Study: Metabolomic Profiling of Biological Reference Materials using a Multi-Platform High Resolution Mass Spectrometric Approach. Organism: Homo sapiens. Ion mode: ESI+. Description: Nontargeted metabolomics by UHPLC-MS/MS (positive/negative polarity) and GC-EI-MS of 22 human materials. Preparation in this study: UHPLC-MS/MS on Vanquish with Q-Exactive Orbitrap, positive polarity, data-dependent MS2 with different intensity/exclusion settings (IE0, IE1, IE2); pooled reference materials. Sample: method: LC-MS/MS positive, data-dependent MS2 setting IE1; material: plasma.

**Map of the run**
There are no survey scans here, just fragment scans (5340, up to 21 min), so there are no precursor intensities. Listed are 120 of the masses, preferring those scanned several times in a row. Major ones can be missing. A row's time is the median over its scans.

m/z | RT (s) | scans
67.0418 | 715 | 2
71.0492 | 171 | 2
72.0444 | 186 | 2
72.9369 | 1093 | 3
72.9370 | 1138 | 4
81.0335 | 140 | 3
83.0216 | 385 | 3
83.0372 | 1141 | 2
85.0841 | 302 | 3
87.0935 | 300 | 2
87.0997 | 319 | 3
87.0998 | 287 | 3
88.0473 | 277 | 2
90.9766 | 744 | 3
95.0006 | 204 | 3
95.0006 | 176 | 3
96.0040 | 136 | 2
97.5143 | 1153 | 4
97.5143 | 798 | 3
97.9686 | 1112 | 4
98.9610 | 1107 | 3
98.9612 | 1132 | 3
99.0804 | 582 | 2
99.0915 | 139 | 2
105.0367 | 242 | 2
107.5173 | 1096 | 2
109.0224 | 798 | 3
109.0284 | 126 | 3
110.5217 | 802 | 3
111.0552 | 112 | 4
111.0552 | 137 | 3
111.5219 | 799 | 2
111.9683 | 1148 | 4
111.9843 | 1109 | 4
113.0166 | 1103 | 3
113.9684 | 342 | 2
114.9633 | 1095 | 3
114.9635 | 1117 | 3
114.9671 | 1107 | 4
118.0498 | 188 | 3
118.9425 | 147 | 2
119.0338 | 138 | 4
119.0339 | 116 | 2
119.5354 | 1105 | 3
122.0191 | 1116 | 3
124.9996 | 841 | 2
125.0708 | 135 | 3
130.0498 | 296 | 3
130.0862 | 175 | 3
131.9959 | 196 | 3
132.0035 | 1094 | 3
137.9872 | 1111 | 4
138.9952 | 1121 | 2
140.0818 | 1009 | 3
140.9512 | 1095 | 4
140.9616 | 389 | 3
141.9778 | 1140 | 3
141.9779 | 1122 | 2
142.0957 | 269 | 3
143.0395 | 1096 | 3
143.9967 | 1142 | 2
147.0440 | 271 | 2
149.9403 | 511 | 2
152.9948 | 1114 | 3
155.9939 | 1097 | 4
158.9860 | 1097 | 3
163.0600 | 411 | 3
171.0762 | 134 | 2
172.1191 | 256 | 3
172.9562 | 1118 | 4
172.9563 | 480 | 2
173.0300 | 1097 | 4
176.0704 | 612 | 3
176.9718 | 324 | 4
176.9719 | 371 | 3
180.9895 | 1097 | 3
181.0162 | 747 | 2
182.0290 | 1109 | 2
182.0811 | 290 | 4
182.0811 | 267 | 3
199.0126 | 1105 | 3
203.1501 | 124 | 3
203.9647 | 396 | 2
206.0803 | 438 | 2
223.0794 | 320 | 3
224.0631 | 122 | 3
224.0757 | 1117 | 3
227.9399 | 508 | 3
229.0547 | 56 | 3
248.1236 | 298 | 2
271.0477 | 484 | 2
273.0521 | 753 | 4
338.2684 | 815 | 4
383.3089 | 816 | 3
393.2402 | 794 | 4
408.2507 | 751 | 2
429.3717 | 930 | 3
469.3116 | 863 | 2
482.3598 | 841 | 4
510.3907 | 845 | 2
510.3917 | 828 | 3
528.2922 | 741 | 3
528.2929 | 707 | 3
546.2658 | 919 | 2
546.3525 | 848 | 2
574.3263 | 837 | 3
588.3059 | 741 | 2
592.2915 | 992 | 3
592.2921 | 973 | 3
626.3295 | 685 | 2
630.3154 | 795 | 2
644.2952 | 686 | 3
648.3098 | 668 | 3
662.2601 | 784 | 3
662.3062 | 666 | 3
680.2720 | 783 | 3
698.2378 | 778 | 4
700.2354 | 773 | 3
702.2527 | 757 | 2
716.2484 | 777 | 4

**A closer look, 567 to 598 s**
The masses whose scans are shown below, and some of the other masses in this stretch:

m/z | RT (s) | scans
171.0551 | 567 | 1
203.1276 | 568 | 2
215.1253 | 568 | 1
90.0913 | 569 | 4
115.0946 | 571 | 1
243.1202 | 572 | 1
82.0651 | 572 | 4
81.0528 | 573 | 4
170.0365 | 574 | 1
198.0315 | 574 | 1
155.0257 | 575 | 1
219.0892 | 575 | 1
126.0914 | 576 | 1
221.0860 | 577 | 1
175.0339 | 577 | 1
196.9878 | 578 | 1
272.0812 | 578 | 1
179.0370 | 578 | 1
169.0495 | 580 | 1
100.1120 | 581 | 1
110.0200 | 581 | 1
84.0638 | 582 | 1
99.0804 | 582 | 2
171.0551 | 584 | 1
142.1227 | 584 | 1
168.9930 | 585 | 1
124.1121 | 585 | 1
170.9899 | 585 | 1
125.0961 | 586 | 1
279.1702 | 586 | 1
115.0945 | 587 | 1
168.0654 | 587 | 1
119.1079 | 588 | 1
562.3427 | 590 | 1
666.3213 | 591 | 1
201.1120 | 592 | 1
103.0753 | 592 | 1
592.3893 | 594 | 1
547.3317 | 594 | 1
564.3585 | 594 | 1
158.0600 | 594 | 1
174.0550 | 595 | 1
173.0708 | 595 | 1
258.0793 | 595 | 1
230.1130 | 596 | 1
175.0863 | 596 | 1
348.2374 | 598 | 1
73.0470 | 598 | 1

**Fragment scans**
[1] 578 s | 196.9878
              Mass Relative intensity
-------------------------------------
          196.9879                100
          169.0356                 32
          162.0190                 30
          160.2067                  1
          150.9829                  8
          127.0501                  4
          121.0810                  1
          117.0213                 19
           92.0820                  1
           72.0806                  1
Neutral losses: CH2O2 to 150.9829, HPO3 to 117.0213.

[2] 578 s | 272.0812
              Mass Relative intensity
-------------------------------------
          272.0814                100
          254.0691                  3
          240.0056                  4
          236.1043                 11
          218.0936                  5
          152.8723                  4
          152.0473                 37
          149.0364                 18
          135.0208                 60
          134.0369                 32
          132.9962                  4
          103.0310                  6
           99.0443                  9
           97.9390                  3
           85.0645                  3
Neutral losses: HCl to 236.1043. Low-mass fragments fit 99.0443 C5H7O2+. Tentative formulas, best first: C8H20NO5P2+ 0.10.

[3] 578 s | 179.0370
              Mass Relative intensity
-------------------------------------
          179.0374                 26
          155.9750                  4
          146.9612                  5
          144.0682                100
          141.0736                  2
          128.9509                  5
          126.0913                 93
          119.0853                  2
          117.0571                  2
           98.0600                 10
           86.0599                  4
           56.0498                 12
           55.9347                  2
Ion formula probably C9H8ClN2+. The call may need more than this one scan. (p = 0.70).
Annotated peaks:
- 56.0498 = C3H6N+
- 144.0682 = C9H8N2+•
- 179.0374 = C9H8ClN2+ (precursor)

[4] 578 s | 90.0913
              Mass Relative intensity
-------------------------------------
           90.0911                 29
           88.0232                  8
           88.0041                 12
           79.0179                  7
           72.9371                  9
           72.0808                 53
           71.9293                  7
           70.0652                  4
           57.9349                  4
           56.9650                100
The ion is C4H12NO+. Some main peaks are unassigned, so the spectrum may be mixed.

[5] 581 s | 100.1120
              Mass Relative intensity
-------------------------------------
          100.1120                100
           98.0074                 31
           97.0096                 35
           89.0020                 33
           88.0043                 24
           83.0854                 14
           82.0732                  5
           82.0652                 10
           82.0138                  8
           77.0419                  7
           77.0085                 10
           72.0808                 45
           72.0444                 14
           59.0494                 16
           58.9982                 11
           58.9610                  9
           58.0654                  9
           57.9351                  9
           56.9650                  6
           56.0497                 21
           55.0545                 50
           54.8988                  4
Ion C6H14N+, likely [M+H]+ of C6H13N; structure open.

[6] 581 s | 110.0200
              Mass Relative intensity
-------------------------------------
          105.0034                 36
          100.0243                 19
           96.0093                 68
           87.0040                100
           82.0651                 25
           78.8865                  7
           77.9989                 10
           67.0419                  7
Reads as inorganic or metal-containing ion. A better scan would help confirm this. (p = 0.90)

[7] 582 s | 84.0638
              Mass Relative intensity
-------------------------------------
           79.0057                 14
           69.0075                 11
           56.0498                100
Ion C4H7N2+, likely [M+H]+ of C4H6N2; structure open. What was isolated is the M+1 isotope of that ion. (p = 0.90)

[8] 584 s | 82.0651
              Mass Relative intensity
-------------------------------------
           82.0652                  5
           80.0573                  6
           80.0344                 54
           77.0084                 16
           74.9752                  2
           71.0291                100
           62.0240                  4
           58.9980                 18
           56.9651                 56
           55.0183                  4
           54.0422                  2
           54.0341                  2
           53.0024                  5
The ion is C5H8N+. Another ion of the same compound would help confirm this. Some main peaks are unassigned, so the spectrum may be mixed.

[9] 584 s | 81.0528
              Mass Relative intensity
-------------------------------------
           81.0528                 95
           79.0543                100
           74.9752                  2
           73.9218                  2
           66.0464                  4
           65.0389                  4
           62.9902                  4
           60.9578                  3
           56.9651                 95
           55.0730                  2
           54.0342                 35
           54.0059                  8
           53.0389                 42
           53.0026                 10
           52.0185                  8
Unassigned.

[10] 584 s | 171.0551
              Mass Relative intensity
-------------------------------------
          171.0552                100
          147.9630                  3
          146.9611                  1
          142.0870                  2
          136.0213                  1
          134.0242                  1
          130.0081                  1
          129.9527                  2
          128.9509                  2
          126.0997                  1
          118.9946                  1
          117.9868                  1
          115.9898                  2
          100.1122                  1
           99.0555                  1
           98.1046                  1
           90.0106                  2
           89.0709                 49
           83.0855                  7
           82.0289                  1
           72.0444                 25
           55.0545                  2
The ion is C10H7N2O+. Another ion of the same compound would help confirm this.

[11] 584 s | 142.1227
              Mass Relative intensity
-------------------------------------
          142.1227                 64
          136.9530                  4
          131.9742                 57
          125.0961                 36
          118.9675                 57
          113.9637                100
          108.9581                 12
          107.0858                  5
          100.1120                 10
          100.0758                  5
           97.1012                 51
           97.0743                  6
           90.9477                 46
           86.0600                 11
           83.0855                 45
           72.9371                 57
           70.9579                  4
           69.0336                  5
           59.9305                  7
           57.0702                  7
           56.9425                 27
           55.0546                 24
Ion formula probably C8H16NO+. Some main peaks are unassigned, so the spectrum may be mixed.

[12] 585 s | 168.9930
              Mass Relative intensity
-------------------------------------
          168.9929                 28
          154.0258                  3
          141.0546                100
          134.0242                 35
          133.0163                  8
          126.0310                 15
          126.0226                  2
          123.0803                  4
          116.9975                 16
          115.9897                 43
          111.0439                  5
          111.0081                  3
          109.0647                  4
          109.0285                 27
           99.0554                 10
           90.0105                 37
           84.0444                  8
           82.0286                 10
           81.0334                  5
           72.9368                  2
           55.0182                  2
The ion is C5H6NaO3S+. Another ion of the same compound would help confirm this. Some main peaks are unassigned, so the spectrum may be mixed.

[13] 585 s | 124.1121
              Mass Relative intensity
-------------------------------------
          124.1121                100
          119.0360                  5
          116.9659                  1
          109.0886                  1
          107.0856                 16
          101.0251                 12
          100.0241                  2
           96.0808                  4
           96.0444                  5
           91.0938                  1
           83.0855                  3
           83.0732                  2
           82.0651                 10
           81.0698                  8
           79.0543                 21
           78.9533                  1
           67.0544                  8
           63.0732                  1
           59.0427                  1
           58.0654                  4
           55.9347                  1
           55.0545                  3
The ion is C8H14N+. (p = 0.99).
Annotated peaks:
- 55.0545 = C4H7+
- 58.0654 = C3H8N+
- 67.0544 = C5H7+
- 79.0543 = C6H7+
- 81.0698 = C6H9+
- 82.0651 = C5H8N+
- 83.0855 = C6H11+
- 96.0808 = C6H10N+
- 107.0856 = C8H11+
- 124.1121 = C8H14N+ (precursor)

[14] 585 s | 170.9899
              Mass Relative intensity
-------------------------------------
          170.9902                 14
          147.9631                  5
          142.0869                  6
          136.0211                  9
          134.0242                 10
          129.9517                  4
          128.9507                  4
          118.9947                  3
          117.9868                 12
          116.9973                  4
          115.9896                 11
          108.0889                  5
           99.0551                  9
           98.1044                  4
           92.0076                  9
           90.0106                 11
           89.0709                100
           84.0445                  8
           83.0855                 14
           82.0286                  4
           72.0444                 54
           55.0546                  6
No confident match or formula.

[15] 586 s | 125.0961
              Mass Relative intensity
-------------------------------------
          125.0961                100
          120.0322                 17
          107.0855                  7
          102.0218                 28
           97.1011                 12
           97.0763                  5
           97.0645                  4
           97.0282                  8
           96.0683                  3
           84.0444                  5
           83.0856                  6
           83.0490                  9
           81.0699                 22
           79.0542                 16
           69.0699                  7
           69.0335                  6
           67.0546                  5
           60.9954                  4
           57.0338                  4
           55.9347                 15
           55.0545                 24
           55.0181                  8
The ion is C8H13O+. (p = 1.00).
Annotated peaks:
- 55.0181 = C3H3O+
- 55.0545 = C4H7+
- 57.0338 = C3H5O+
- 67.0546 = C5H7+
- 69.0335 = C4H5O+
- 69.0699 = C5H9+
- 79.0542 = C6H7+
- 81.0699 = C6H9+
- 83.0490 = C5H7O+
- 83.0856 = C6H11+
- 97.0645 = C6H9O+
- 97.1011 = C7H13+
- 107.0855 = C8H11+
- 125.0961 = C8H13O+ (precursor)

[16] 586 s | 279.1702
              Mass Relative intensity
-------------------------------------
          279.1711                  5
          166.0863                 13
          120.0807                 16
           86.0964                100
[M+H]+ of C15H22N2O3; probably H-Leu-Phe-OH, CC(C)CC(N)C(=O)NC(Cc1ccccc1)C(=O)O or a near isomer. (p = 0.75).
Annotated peaks:
- 86.0964 = C5H12N+
- 120.0807 = C8H10N+
- 166.0863 = C9H12NO2+
- 279.1711 = C15H23N2O3+ (precursor)
Ranked candidates for C15H22N2O3 [M+H]+:
- H-Leu-Phe-OH, CC(C)CC(N)C(=O)NC(Cc1ccccc1)C(=O)O, p=42%
- H-Ile-Phe, CCC(C)C(N)C(=O)NC(Cc1ccccc1)C(=O)O, p=6%
- something else, p=52%

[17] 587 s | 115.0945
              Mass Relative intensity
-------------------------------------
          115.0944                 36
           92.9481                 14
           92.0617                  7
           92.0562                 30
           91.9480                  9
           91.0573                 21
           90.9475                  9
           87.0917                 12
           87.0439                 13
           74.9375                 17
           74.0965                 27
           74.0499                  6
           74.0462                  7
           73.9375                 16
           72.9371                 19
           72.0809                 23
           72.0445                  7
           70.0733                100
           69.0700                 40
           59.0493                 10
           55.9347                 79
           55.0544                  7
The ion is C6H12NO+. What was isolated is the M+1 isotope of that ion.

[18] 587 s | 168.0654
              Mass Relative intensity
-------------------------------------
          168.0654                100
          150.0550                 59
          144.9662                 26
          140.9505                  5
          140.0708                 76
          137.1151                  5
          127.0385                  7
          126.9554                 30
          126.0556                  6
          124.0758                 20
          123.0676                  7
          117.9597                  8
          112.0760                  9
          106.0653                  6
Ion C8H10NO3+, likely [M+H]+ of C8H9NO3; structure open. (p = 0.94).
Annotated peaks:
- 106.0653 = C7H8N+
- 112.0760 = C6H10NO+
- 124.0758 = C7H10NO+
- 126.0556 = C6H8NO2+
- 127.0385 = C6H7O3+
- 140.0708 = C7H10NO2+
- 150.0550 = C8H8NO2+
- 168.0654 = C8H10NO3+ (precursor)
Ranked candidates for C8H9NO3 [M+H]+:
- Pyridoxal, Cc1ncc(CO)c(C=O)c1O, p=17%
- something else, p=83%

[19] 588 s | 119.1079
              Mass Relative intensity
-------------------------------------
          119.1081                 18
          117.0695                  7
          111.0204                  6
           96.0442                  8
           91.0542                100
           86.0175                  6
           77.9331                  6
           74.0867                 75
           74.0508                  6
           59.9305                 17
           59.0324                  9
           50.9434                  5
Neutral losses: CH3NO to 74.0867.

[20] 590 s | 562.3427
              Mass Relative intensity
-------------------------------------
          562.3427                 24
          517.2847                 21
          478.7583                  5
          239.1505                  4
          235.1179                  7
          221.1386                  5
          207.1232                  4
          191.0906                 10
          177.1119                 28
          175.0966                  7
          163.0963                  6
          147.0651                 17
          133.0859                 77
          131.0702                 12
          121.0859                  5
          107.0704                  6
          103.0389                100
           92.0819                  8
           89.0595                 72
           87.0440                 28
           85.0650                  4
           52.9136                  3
Ion C24H52NO13+, likely [M+NH4]+ of C24H48O13; structure open. (p = 0.99).
Annotated peaks:
- 85.0650 = C5H9O+
- 87.0440 = C4H7O2+
- 89.0595 = C4H9O2+
- 103.0389 = C4H7O3+
- 107.0704 = C4H11O3+
- 121.0859 = C5H13O3+
- 131.0702 = C6H11O3+
- 133.0859 = C6H13O3+
- 147.0651 = C6H11O4+
- 163.0963 = C7H15O4+
- 175.0966 = C8H15O4+
- 177.1119 = C8H17O4+
- 191.0906 = C8H15O5+
- 221.1386 = C10H21O5+
- 235.1179 = C10H19O6+
- 517.2847 = C22H45O13+
- 562.3427 = C24H52NO13+ (precursor)
Ranked candidates for C24H48O13 [M+NH4]+:
- CCOC(=O)COCCOCCOCCOCCOCCOCCOCCOCCOCCOCCO (in silico), p=19%
- COC(=O)CCOCCOCCOCCOCCOCCOCCOCCOCCOCCOCCO, p=3%
- something else, p=78%

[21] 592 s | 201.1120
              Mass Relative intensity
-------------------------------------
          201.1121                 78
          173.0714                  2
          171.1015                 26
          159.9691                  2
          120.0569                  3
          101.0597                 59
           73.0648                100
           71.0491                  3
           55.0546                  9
The ion is C10H17O4+. Possibly formed in the source. (p = 1.00).
Annotated peaks:
- 55.0546 = C4H7+
- 73.0648 = C4H9O+
- 101.0597 = C5H9O2+
- 171.1015 = C9H15O3+
- 201.1121 = C10H17O4+ (precursor)

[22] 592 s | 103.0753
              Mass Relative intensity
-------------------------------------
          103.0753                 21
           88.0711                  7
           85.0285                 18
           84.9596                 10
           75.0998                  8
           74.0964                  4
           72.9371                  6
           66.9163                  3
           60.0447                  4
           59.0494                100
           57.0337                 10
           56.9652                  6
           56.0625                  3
The ion is C5H11O2+. (p = 1.00).
Annotated peaks:
- 57.0337 = C3H5O+
- 59.0494 = C3H7O+
- 103.0753 = C5H11O2+ (precursor)
Ranked candidates for C5H10O2 [M+H]+:
- 2,4-Dimethyl-1,3-dioxolane, CC1COC(C)O1, p=18%
- something else, p=82%

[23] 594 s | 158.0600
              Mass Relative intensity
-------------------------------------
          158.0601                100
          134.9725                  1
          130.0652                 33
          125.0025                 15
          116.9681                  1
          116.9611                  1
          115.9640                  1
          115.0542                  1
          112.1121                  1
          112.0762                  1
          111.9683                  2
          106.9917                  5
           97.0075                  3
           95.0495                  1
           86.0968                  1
The ion is C10H8NO+. (p = 0.99). Class: Indoles and derivatives.
Annotated peaks:
- 130.0652 = C9H8N+
- 158.0601 = C10H8NO+ (precursor)

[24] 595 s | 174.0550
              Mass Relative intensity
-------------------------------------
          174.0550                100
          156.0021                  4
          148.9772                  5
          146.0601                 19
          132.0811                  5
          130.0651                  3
Ion C10H8NO2+, likely [M+H]+ of C10H7NO2; structure open. (p = 0.91).
Annotated peaks:
- 130.0651 = C9H8N+
- 146.0601 = C9H8NO+
- 174.0550 = C10H8NO2+ (precursor)
Ranked candidates for C10H7NO2 [M+H]+:
- Quinoline-3-carboxylic acid, O=C(O)c1cnc2ccccc2c1, p=36%
- something else, p=64%

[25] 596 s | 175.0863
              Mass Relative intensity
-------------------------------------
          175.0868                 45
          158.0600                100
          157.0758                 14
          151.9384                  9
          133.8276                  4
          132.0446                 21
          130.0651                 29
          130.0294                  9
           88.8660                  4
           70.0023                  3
The ion is C10H11N2O+. (p = 0.99).
Annotated peaks:
- 130.0651 = C9H8N+
- 132.0446 = C8H6NO+
- 157.0758 = C10H9N2+
- 158.0600 = C10H8NO+
- 175.0868 = C10H11N2O+ (precursor)

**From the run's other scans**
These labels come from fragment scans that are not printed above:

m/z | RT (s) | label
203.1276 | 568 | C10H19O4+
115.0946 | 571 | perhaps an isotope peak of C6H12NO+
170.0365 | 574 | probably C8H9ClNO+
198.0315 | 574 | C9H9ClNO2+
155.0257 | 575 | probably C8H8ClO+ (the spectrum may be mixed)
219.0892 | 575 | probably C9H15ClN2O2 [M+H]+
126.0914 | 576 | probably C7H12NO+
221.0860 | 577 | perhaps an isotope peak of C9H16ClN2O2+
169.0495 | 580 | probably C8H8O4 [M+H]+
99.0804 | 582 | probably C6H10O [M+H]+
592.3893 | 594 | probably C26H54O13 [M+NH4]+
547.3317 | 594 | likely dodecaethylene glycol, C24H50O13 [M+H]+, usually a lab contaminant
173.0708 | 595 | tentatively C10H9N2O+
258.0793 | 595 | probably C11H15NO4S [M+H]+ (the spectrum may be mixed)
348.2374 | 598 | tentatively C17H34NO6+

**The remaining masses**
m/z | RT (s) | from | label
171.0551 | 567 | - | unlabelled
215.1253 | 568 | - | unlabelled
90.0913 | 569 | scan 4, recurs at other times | probably C4H12NO+ (the spectrum may be mixed) (perhaps background, or a peak's tail)
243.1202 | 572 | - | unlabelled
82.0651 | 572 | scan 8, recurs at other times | probably C5H8N+ (the spectrum may be mixed) (perhaps background, or a peak's tail)
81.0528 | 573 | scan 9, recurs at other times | unlabelled (perhaps background, or a peak's tail)
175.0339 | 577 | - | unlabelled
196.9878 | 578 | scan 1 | unlabelled
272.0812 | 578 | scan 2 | unlabelled
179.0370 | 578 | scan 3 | tentatively C9H8ClN2+
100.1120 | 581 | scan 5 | probably C6H13N [M+H]+
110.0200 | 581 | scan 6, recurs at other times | probably an inorganic or metal-containing ion (perhaps background, or a peak's tail)
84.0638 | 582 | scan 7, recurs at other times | perhaps an isotope peak of C4H7N2+ (perhaps background, or a peak's tail)
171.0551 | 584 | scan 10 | probably C10H7N2O+
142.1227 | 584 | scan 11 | tentatively C8H16NO+ (the spectrum may be mixed)
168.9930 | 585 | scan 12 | probably C5H6NaO3S+ (the spectrum may be mixed)
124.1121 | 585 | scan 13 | C8H14N+
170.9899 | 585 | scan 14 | unlabelled
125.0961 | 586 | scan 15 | C8H13O+
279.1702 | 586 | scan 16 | likely H-Leu-Phe-OH or an isomer, C15H22N2O3 [M+H]+
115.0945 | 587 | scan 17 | perhaps an isotope peak of C6H12NO+
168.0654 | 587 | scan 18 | probably C8H9NO3 [M+H]+
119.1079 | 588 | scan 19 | unlabelled
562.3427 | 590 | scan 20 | probably C24H48O13 [M+NH4]+
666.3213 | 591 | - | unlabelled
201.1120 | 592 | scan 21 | C10H17O4+
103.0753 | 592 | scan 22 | C5H11O2+
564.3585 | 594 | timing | probably [M+NH4]+ of the molecule that gives 547.3317 (likely dodecaethylene glycol), usually a lab contaminant
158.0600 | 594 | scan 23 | C10H8NO+
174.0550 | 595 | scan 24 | probably C10H7NO2 [M+H]+
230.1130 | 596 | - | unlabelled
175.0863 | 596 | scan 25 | C10H11N2O+
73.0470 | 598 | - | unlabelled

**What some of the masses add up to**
- At 594 s, 2 masses probably come from one molecule, likely dodecaethylene glycol (C24H50O13), usually a lab contaminant: 547.3317 [M+H]+ and 564.3585 [M+NH4]+.